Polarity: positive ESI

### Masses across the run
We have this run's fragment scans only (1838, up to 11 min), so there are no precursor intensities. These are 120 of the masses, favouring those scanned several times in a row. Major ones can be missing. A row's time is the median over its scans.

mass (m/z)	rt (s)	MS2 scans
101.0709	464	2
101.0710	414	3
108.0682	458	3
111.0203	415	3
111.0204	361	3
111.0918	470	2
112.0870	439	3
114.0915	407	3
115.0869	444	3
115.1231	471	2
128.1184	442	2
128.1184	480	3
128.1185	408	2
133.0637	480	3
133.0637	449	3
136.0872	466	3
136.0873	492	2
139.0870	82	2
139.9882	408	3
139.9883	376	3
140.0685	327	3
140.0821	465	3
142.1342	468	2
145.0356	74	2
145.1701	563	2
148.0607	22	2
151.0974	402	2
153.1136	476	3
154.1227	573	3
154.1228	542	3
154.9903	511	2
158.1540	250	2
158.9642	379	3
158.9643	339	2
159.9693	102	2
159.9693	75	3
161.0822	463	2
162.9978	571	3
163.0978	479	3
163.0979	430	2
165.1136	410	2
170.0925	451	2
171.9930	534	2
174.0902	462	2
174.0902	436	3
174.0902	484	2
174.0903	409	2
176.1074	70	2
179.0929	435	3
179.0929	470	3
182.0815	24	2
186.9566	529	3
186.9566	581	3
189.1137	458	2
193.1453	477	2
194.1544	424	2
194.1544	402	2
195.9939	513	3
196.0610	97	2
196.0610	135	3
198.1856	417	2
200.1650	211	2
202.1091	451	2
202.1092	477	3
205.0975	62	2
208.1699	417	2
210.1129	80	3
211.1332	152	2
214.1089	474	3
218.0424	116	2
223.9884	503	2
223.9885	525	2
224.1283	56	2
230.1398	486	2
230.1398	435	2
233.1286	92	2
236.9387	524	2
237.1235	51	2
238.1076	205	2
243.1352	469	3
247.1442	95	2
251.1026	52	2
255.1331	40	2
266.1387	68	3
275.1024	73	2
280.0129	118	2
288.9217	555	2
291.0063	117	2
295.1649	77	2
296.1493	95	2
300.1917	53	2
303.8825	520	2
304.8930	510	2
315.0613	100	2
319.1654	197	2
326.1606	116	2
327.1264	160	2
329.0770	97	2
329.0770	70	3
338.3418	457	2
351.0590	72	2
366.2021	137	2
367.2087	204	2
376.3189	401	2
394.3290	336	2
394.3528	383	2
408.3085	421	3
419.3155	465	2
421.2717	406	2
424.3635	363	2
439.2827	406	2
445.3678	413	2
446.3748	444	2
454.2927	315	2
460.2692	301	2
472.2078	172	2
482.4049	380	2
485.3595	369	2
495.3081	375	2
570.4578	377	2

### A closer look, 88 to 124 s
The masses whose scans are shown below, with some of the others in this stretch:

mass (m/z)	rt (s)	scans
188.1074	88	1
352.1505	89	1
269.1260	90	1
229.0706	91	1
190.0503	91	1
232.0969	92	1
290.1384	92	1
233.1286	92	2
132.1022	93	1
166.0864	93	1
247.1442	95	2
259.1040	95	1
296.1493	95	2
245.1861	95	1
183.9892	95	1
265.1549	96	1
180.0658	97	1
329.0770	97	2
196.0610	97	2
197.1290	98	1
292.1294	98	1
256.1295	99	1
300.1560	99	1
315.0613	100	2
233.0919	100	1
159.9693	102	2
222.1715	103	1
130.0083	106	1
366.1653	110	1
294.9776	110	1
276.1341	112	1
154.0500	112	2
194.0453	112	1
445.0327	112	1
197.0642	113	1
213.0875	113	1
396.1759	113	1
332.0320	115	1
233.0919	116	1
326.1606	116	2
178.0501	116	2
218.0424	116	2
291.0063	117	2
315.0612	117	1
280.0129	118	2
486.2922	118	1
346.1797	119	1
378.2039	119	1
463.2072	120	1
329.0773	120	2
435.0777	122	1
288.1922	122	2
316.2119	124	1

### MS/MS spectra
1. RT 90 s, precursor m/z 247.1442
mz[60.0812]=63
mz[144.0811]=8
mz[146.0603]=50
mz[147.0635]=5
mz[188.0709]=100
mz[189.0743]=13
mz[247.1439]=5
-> [M+H]+, C14H18N2O2, C[N+](C)(C)C(Cc1c[nH]c2ccccc12)C(=O)[O-], Hypaphorine [level 2]. Belongs to Organic acids and derivatives > Carboxylic acids and derivatives.
Assigned peaks: 60.0812 C3H10N+ protonated trimethylamine | 144.0811 C10H10N+ loss of C4H9NO2 | 146.0603 C9H8NO+ loss of C5H11NO | 188.0709 C11H10NO2+ loss of C3H9N | 247.1439 C14H19N2O2+ precursor

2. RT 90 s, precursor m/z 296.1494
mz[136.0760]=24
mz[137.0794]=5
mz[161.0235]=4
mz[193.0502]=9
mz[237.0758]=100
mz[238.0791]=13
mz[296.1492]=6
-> Best ion formula, uncertain: C15H22NO5+. A better scan would help confirm this.
Assigned peaks: 136.0760 C8H10NO+ loss of C7H12O4 | 161.0235 C9H5O3+ | 193.0502 C10H9O4+ loss of C5H13NO | 237.0758 C12H13O5+ loss of C3H9N | 296.1492 C15H22NO5+ precursor

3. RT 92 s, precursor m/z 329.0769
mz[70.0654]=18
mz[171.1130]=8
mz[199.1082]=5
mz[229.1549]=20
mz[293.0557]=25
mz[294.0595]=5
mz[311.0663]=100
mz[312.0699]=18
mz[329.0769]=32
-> Ion C16H13N2O6+, likely [M+H]+ of C16H12N2O6; structure open.
Ranked candidates for C16H12N2O6 [M+H]+: 16% Actinocin, Cc1c2oc3c(C)ccc(C(=O)O)c3nc-2c(C(=O)O)c(N)c1=O | 10% O=C(O)c1cccc(N=CC=Nc2cccc(C(=O)O)c2O)c1O | 5% O=C(O)c1cc(N=CC=Nc2ccc(O)c(C(=O)O)c2)ccc1O | 4% O=C(O)c1ccc(N=CC=Nc2ccc(C(=O)O)c(O)c2)cc1O | 65% other
Assigned peaks: 293.0557 C16H9N2O4+ loss of 2 H2O | 311.0663 C16H11N2O5+ loss of H2O | 329.0769 C16H13N2O6+ precursor

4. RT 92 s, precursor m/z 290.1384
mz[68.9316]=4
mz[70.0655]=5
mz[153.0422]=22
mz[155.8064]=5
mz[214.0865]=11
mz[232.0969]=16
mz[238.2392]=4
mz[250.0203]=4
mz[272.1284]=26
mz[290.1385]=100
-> Best ion formula, uncertain: C16H20NO4+.
Ranked candidates for C16H19NO4 [M+H]+: 11% 3-(1-prop-2-enoxycarbonylpiperidin-4-yl)benzoic acid, C=CCOC(=O)N1CCC(c2cccc(C(=O)O)c2)CC1 | 89% other
Assigned peaks: 70.0655 C4H8N+ | 153.0422 C7H7NO3+• | 214.0865 C13H12NO2+ loss of C3H8O2 | 232.0969 C13H14NO3+ loss of C3H6O | 272.1284 C16H18NO3+ loss of H2O | 290.1385 C16H20NO4+ precursor

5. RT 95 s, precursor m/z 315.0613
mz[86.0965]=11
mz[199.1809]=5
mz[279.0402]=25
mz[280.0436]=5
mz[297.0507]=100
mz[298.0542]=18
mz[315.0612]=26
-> Ion C15H11N2O6+, likely [M+H]+ of C15H10N2O6; structure open.
Assigned peaks: 297.0507 C15H9N2O5+ loss of H2O | 315.0612 C15H11N2O6+ precursor

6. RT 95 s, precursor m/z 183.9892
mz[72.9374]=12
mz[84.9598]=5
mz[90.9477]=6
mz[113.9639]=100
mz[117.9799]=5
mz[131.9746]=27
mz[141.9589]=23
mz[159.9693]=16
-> Likely inorganic or metal-containing ion.

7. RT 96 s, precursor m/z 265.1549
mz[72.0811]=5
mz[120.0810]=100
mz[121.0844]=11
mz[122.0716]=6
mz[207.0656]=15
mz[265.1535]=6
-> C14H20N2O3, seen as [M+H]+. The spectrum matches Phenylalanylvaline, CC(C)C(NC(=O)C(N)Cc1ccccc1)C(=O)O (MSI level 2). Isomers are not excluded. Compound class: Organic acids and derivatives > Carboxylic acids and derivatives.
Assigned peaks: 72.0811 C4H10N+ valine immonium | 120.0810 C8H10N+ phenylalanine immonium | 265.1535 C14H21N2O3+ precursor

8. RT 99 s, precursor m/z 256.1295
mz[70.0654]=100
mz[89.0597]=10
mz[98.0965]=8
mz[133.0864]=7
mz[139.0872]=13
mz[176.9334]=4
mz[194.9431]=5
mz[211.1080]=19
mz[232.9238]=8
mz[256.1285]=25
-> Best ion formula, uncertain: C11H18N3O4+.
Assigned peaks: 70.0654 C4H8N+ loss of C7H10N2O4 | 89.0597 C4H9O2+ loss of C7H9N3O2 | 98.0965 C6H12N+ loss of C5H6N2O4 | 133.0864 C6H13O3+ loss of C5H5N3O | 139.0872 C7H11N2O+ loss of C4H7NO3 | 211.1080 C10H15N2O3+ loss of CH3NO | 256.1285 C11H18N3O4+ precursor

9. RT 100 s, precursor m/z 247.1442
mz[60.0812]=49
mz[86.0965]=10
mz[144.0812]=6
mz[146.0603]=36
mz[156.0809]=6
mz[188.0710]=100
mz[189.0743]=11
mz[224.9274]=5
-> Hypaphorine, C14H18N2O2, [M+H]+, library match (level 2). SMILES C[N+](C)(C)C(Cc1c[nH]c2ccccc12)C(=O)[O-]. Compound class: Carboxylic acids and derivatives.
Assigned peaks: 60.0812 C3H10N+ protonated trimethylamine | 144.0812 C10H10N+ loss of C4H9NO2 | 146.0603 C9H8NO+ loss of C5H11NO | 188.0710 C11H10NO2+ loss of C3H9N

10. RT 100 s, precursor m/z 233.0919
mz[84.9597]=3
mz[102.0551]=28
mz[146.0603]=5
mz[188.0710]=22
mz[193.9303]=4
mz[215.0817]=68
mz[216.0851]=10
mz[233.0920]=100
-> Ion C12H13N2O3+, likely [M+H]+ of C12H12N2O3; structure open.
Ranked candidates for C12H12N2O3 [M+H]+: 7% O=CNC(Cc1c[nH]c2ccccc12)C(=O)O | 5% nalidixic acid, CCn1cc(C(=O)O)c(=O)c2ccc(C)nc21 | 88% other
Assigned peaks: 102.0551 C4H8NO2+ loss of C8H5NO | 146.0603 C9H8NO+ loss of C3H5NO2 | 188.0710 C11H10NO2+ loss of CH3NO | 215.0817 C12H11N2O2+ loss of H2O | 233.0920 C12H13N2O3+ precursor

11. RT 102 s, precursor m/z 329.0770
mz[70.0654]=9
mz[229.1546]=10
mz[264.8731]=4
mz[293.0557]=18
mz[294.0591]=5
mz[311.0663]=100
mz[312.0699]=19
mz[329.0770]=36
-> Ion C16H13N2O6+, likely [M+H]+ of C16H12N2O6; structure open.
Ranked candidates for C16H12N2O6 [M+H]+: 16% Actinocin, Cc1c2oc3c(C)ccc(C(=O)O)c3nc-2c(C(=O)O)c(N)c1=O | 10% O=C(O)c1cccc(N=CC=Nc2cccc(C(=O)O)c2O)c1O | 5% O=C(O)c1cc(N=CC=Nc2ccc(O)c(C(=O)O)c2)ccc1O | 4% O=C(O)c1ccc(N=CC=Nc2ccc(C(=O)O)c(O)c2)cc1O | 65% other
Assigned peaks: 293.0557 C16H9N2O4+ loss of 2 H2O | 311.0663 C16H11N2O5+ loss of H2O | 329.0770 C16H13N2O6+ precursor

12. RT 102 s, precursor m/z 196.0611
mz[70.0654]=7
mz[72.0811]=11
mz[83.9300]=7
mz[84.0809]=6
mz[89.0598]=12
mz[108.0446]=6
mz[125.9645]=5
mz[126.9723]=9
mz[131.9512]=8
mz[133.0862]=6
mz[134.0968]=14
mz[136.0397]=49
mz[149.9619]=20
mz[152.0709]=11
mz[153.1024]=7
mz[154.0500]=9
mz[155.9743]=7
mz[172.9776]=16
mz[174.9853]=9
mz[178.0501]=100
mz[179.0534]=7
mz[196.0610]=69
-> [M+H]+ of C9H9NO4; probably N-Acetyl Mesalazine, CC(=O)Nc1ccc(O)c(C(=O)O)c1 or a near isomer. Likely class: Benzene and substituted derivatives.
Ranked candidates for C9H9NO4 [M+H]+: 44% N-Acetyl Mesalazine, CC(=O)Nc1ccc(O)c(C(=O)O)c1 | 56% other
Assigned peaks: 108.0446 C6H6NO+ loss of C3H4O3 | 136.0397 C7H6NO2+ loss of C2H4O2 | 152.0709 C8H10NO2+ loss of CO2 | 154.0500 C7H8NO3+ loss of C2H2O | 178.0501 C9H8NO3+ loss of H2O | 196.0610 C9H10NO4+ precursor

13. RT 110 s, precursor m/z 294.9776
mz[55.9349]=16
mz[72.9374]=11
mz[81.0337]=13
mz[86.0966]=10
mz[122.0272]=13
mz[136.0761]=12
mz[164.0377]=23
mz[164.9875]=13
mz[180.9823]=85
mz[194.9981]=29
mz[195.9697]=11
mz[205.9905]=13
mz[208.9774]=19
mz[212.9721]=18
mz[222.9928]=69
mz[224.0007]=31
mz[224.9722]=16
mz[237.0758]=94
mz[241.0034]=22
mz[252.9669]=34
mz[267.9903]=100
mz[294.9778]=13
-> Reads as iron adduct ion (FeC10H9NO6+).

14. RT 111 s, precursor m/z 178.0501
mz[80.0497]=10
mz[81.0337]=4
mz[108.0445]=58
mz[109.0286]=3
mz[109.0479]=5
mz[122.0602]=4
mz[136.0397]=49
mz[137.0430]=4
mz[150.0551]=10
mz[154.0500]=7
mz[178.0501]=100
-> Composition C9H8NO3+; not identified further. Likely class: Benzene and substituted derivatives.
Assigned peaks: 80.0497 C5H6N+ loss of C4H2O3 | 81.0337 C5H5O+ loss of C4H3NO2 | 108.0445 C6H6NO+ loss of C3H2O2 | 109.0286 C6H5O2+ loss of C3H3NO | 122.0602 C7H8NO+ loss of C2O2 | 136.0397 C7H6NO2+ loss of C2H2O | 150.0551 C8H8NO2+ loss of CO | 178.0501 C9H8NO3+ precursor

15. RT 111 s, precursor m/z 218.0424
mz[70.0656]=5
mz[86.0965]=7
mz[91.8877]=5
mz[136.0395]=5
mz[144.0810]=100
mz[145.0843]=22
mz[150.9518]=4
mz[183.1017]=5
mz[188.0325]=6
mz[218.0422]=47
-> Composition C9H9NNaO4+; not identified further. Another ion of the same compound would help confirm this. Some main peaks are unassigned, so the spectrum may be mixed.

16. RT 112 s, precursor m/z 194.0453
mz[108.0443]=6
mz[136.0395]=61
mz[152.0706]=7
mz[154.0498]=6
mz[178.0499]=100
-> Ion C9H8NO4+, likely [M+H]+ of C9H7NO4; structure open.

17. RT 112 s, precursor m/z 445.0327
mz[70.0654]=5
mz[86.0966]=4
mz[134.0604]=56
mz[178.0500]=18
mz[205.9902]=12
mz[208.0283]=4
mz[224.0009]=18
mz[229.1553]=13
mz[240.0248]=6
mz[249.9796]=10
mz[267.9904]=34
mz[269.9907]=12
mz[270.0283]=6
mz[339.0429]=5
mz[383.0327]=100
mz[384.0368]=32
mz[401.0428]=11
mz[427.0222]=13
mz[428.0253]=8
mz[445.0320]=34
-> Losses from the precursor: H2O to 427.0222, CO2 to 401.0428. Low-mass fragments fit 70.0654 C4H8N+.

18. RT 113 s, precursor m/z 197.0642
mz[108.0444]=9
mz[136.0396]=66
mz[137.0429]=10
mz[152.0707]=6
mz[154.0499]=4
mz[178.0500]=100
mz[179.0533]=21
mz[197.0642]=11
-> Ion C9H10NO4+, likely [M+H]+ of C9H9NO4; structure open. What was isolated is the M+1 isotope of that ion.

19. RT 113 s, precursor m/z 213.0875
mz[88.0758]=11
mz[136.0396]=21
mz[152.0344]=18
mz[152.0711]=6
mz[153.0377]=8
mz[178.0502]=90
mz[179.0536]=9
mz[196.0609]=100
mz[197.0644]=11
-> Likely N-Acetyl Mesalazine, CC(=O)Nc1ccc(O)c(C(=O)O)c1 (C9H9NO4, [M+NH4]+). Likely class: Benzene and substituted derivatives.
Ranked candidates for C9H9NO4 [M+NH4]+: 84% N-Acetyl Mesalazine, CC(=O)Nc1ccc(O)c(C(=O)O)c1 | 3% 5-acetyl-2-amino-4-hydroxybenzoic acid, CC(=O)c1cc(C(=O)O)c(N)cc1O | 13% other
Assigned peaks: 88.0758 C4H10NO+ loss of C5H3NO3 | 136.0396 C7H6NO2+ loss of C2H7NO2 | 152.0344 C7H6NO3+ loss of C2H7NO | 152.0711 C8H10NO2+ loss of CH3NO2 | 178.0502 C9H8NO3+ loss of H2O + NH3 | 196.0609 C9H10NO4+ loss of NH3

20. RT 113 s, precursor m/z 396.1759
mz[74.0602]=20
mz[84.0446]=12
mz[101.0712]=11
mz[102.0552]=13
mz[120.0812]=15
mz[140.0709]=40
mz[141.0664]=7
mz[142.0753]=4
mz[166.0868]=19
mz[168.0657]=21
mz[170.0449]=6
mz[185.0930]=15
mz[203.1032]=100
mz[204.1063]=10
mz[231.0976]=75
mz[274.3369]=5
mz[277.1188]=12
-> [M+H]+ of C18H25N3O7; a weak lead is Thr-Glu-Phe, CC(O)C(N)C(=O)NC(CCC(=O)O)C(=O)NC(Cc1ccccc1)C(=O)O or something close to it. Likely class: Carboxylic acids and derivatives.
Assigned peaks: 74.0602 C3H8NO+ | 84.0446 C4H6NO+ | 101.0712 C4H9N2O+ | 102.0552 C4H8NO2+ | 120.0812 C8H10N+ | 140.0709 C7H10NO2+ | 141.0664 C6H9N2O2+ | 166.0868 C9H12NO2+ | 168.0657 C8H10NO3+ | 170.0449 C7H8NO4+ | 185.0930 C8H13N2O3+ | 203.1032 C8H15N2O4+ loss of C10H11NO3 | 231.0976 C9H15N2O5+ loss of C9H11NO2 | 277.1188 C14H17N2O4+ loss of C4H9NO3

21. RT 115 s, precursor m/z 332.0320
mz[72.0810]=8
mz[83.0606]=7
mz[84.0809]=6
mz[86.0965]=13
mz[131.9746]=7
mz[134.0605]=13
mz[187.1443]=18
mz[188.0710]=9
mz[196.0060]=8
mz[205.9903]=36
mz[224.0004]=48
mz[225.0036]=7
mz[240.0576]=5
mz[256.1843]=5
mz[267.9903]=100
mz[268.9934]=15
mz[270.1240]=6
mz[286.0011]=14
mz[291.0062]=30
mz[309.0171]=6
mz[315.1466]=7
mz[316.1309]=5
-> Low-mass fragments fit 86.0965 C5H12N+, 84.0809 C5H10N+, 83.0606 C4H7N2+, 72.0810 C4H10N+.

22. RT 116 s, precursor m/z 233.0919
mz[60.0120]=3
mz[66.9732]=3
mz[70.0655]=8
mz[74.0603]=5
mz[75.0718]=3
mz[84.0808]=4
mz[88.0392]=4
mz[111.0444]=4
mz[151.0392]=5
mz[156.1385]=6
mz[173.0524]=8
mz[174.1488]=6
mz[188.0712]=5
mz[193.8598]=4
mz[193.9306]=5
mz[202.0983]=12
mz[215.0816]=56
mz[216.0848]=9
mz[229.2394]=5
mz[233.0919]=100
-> Ion C12H13N2O3+, likely [M+H]+ of C12H12N2O3; structure open.
Ranked candidates for C12H12N2O3 [M+H]+: 33% nalidixic acid, CCn1cc(C(=O)O)c(=O)c2ccc(C)nc21 | 67% other
Assigned peaks: 70.0655 C4H8N+ loss of C8H5NO3 | 74.0603 C3H8NO+ loss of C9H5NO2 | 88.0392 C3H6NO2+ loss of C9H7NO | 111.0444 C6H7O2+ loss of C6H6N2O | 151.0392 C8H7O3+ loss of C4H6N2 | 188.0712 C11H10NO2+ loss of CH3NO | 215.0816 C12H11N2O2+ loss of H2O | 233.0919 C12H13N2O3+ precursor

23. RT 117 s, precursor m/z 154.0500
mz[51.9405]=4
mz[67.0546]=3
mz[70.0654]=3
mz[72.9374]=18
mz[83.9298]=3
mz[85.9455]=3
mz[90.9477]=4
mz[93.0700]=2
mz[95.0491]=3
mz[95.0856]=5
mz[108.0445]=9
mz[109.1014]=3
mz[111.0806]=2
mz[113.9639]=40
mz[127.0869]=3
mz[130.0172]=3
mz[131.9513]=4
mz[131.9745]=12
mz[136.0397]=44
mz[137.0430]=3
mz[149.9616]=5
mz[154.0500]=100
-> Ion C7H8NO3+, likely [M+H]+ of C7H7NO3; structure open.

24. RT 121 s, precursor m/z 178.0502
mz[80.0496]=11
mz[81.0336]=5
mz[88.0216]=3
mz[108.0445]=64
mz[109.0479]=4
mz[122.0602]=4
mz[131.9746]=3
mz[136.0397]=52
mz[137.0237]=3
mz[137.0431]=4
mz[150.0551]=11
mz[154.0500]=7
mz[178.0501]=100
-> C9H9NO4, seen as [M+H-H2O]+; assigned to N-Acetyl Mesalazine, CC(=O)Nc1ccc(O)c(C(=O)O)c1. Likely class: Benzene and substituted derivatives.
Ranked candidates for C9H9NO4 [M+H-H2O]+: 92% N-Acetyl Mesalazine, CC(=O)Nc1ccc(O)c(C(=O)O)c1 | 8% other
Assigned peaks: 80.0496 C5H6N+ loss of C4H2O3 | 81.0336 C5H5O+ loss of C4H3NO2 | 108.0445 C6H6NO+ loss of C3H2O2 | 122.0602 C7H8NO+ loss of C2O2 | 136.0397 C7H6NO2+ loss of C2H2O | 137.0237 C7H5O3+ loss of C2H3N | 150.0551 C8H8NO2+ loss of CO | 178.0501 C9H8NO3+ precursor

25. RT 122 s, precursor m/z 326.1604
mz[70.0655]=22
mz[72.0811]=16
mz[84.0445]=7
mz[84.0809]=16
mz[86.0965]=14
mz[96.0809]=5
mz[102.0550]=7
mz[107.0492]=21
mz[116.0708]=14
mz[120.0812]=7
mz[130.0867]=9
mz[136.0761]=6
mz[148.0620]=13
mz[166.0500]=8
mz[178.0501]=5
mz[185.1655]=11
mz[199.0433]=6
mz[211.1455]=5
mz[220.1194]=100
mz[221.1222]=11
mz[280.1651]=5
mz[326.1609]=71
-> Best ion formula, uncertain: C17H20N5O2+.
Ranked candidates for C17H19N5O2 [M+H]+: 40% 4-[[[9-(oxan-2-yl)purin-6-yl]amino]methyl]phenol, Oc1ccc(CNc2ncnc3c2ncn3C2CCCCO2)cc1 | 3% 2-[[[9-(oxan-2-yl)purin-6-yl]amino]methyl]phenol, Oc1ccccc1CNc1ncnc2c1ncn2C1CCCCO1 | 57% other
Assigned peaks: 70.0655 C4H8N+ | 72.0811 C4H10N+ | 84.0445 C4H6NO+ | 84.0809 C5H10N+ | 86.0965 C5H12N+ | 96.0809 C6H10N+ | 102.0550 C4H8NO2+ | 107.0492 C7H7O+ | 116.0708 C5H10NO2+ | 120.0812 C8H10N+ | 130.0867 C6H12NO2+ loss of C11H8N4 | 136.0761 C8H10NO+ loss of C9H10N4O | 148.0620 C6H6N5+ loss of C11H14O2 | 220.1194 C10H14N5O+ loss of C7H6O | 326.1609 C17H20N5O2+ precursor

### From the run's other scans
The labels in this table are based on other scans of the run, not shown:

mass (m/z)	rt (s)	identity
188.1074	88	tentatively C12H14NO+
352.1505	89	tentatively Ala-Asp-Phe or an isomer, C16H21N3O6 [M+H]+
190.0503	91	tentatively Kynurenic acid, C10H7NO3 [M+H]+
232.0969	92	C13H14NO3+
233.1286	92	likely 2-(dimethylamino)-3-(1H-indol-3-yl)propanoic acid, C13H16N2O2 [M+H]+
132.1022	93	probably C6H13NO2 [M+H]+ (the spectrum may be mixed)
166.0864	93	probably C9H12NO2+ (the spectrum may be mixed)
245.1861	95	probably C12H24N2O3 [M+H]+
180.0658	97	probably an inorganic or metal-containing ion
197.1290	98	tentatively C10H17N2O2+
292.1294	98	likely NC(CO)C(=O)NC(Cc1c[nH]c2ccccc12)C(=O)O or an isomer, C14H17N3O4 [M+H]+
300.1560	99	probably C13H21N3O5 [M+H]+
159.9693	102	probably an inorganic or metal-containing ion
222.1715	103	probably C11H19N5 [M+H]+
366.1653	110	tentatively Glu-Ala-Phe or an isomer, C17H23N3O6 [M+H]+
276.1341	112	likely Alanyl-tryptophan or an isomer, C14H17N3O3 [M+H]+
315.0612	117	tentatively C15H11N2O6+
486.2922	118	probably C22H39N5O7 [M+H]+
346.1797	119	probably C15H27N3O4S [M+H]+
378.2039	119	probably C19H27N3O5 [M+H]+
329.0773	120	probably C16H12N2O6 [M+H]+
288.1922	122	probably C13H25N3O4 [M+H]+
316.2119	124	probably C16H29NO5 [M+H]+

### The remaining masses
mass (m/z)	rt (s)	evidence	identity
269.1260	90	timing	probably [M+Na]+ of the molecule that gives 247.1442 (putatively Hypaphorine)
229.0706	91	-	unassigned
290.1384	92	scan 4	tentatively C16H20NO4+
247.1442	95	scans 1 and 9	putatively Hypaphorine, C14H18N2O2 [M+H]+
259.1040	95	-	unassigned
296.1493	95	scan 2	tentatively C15H22NO5+
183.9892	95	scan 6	probably an inorganic or metal-containing ion
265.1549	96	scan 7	putatively Phenylalanylvaline, C14H20N2O3 [M+H]+
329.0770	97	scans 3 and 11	probably C16H12N2O6 [M+H]+
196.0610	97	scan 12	likely N-Acetyl Mesalazine or an isomer, C9H9NO4 [M+H]+
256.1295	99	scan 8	tentatively C11H18N3O4+
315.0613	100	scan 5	probably C15H10N2O6 [M+H]+
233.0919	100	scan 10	probably C12H12N2O3 [M+H]+
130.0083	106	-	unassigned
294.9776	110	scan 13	probably an iron adduct ion
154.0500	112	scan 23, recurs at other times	probably C7H7NO3 [M+H]+ (perhaps background, or a peak's tail)
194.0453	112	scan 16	probably C9H7NO4 [M+H]+
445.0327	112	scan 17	unassigned
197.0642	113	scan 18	perhaps an isotope peak of C9H10NO4+
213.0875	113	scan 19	likely N-Acetyl Mesalazine, C9H9NO4 [M+NH4]+
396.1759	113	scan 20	tentatively Thr-Glu-Phe or an isomer, C18H25N3O7 [M+H]+
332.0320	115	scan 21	unassigned
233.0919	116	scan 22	probably C12H12N2O3 [M+H]+
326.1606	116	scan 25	tentatively C17H20N5O2+
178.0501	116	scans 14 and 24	N-Acetyl Mesalazine, C9H9NO4 [M+H-H2O]+
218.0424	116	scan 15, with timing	probably [M+Na]+ of the molecule that gives 213.0875 (likely N-Acetyl Mesalazine)
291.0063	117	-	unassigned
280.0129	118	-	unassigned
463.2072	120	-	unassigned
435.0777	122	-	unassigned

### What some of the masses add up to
- At 95 s, 2 masses probably come from one molecule, putatively Hypaphorine (C14H18N2O2): 247.1442 [M+H]+ and 269.1260 [M+Na]+.
- At 113 s, 2 masses probably come from one molecule, likely N-Acetyl Mesalazine (C9H9NO4): 213.0875 [M+NH4]+ and 218.0424 [M+Na]+.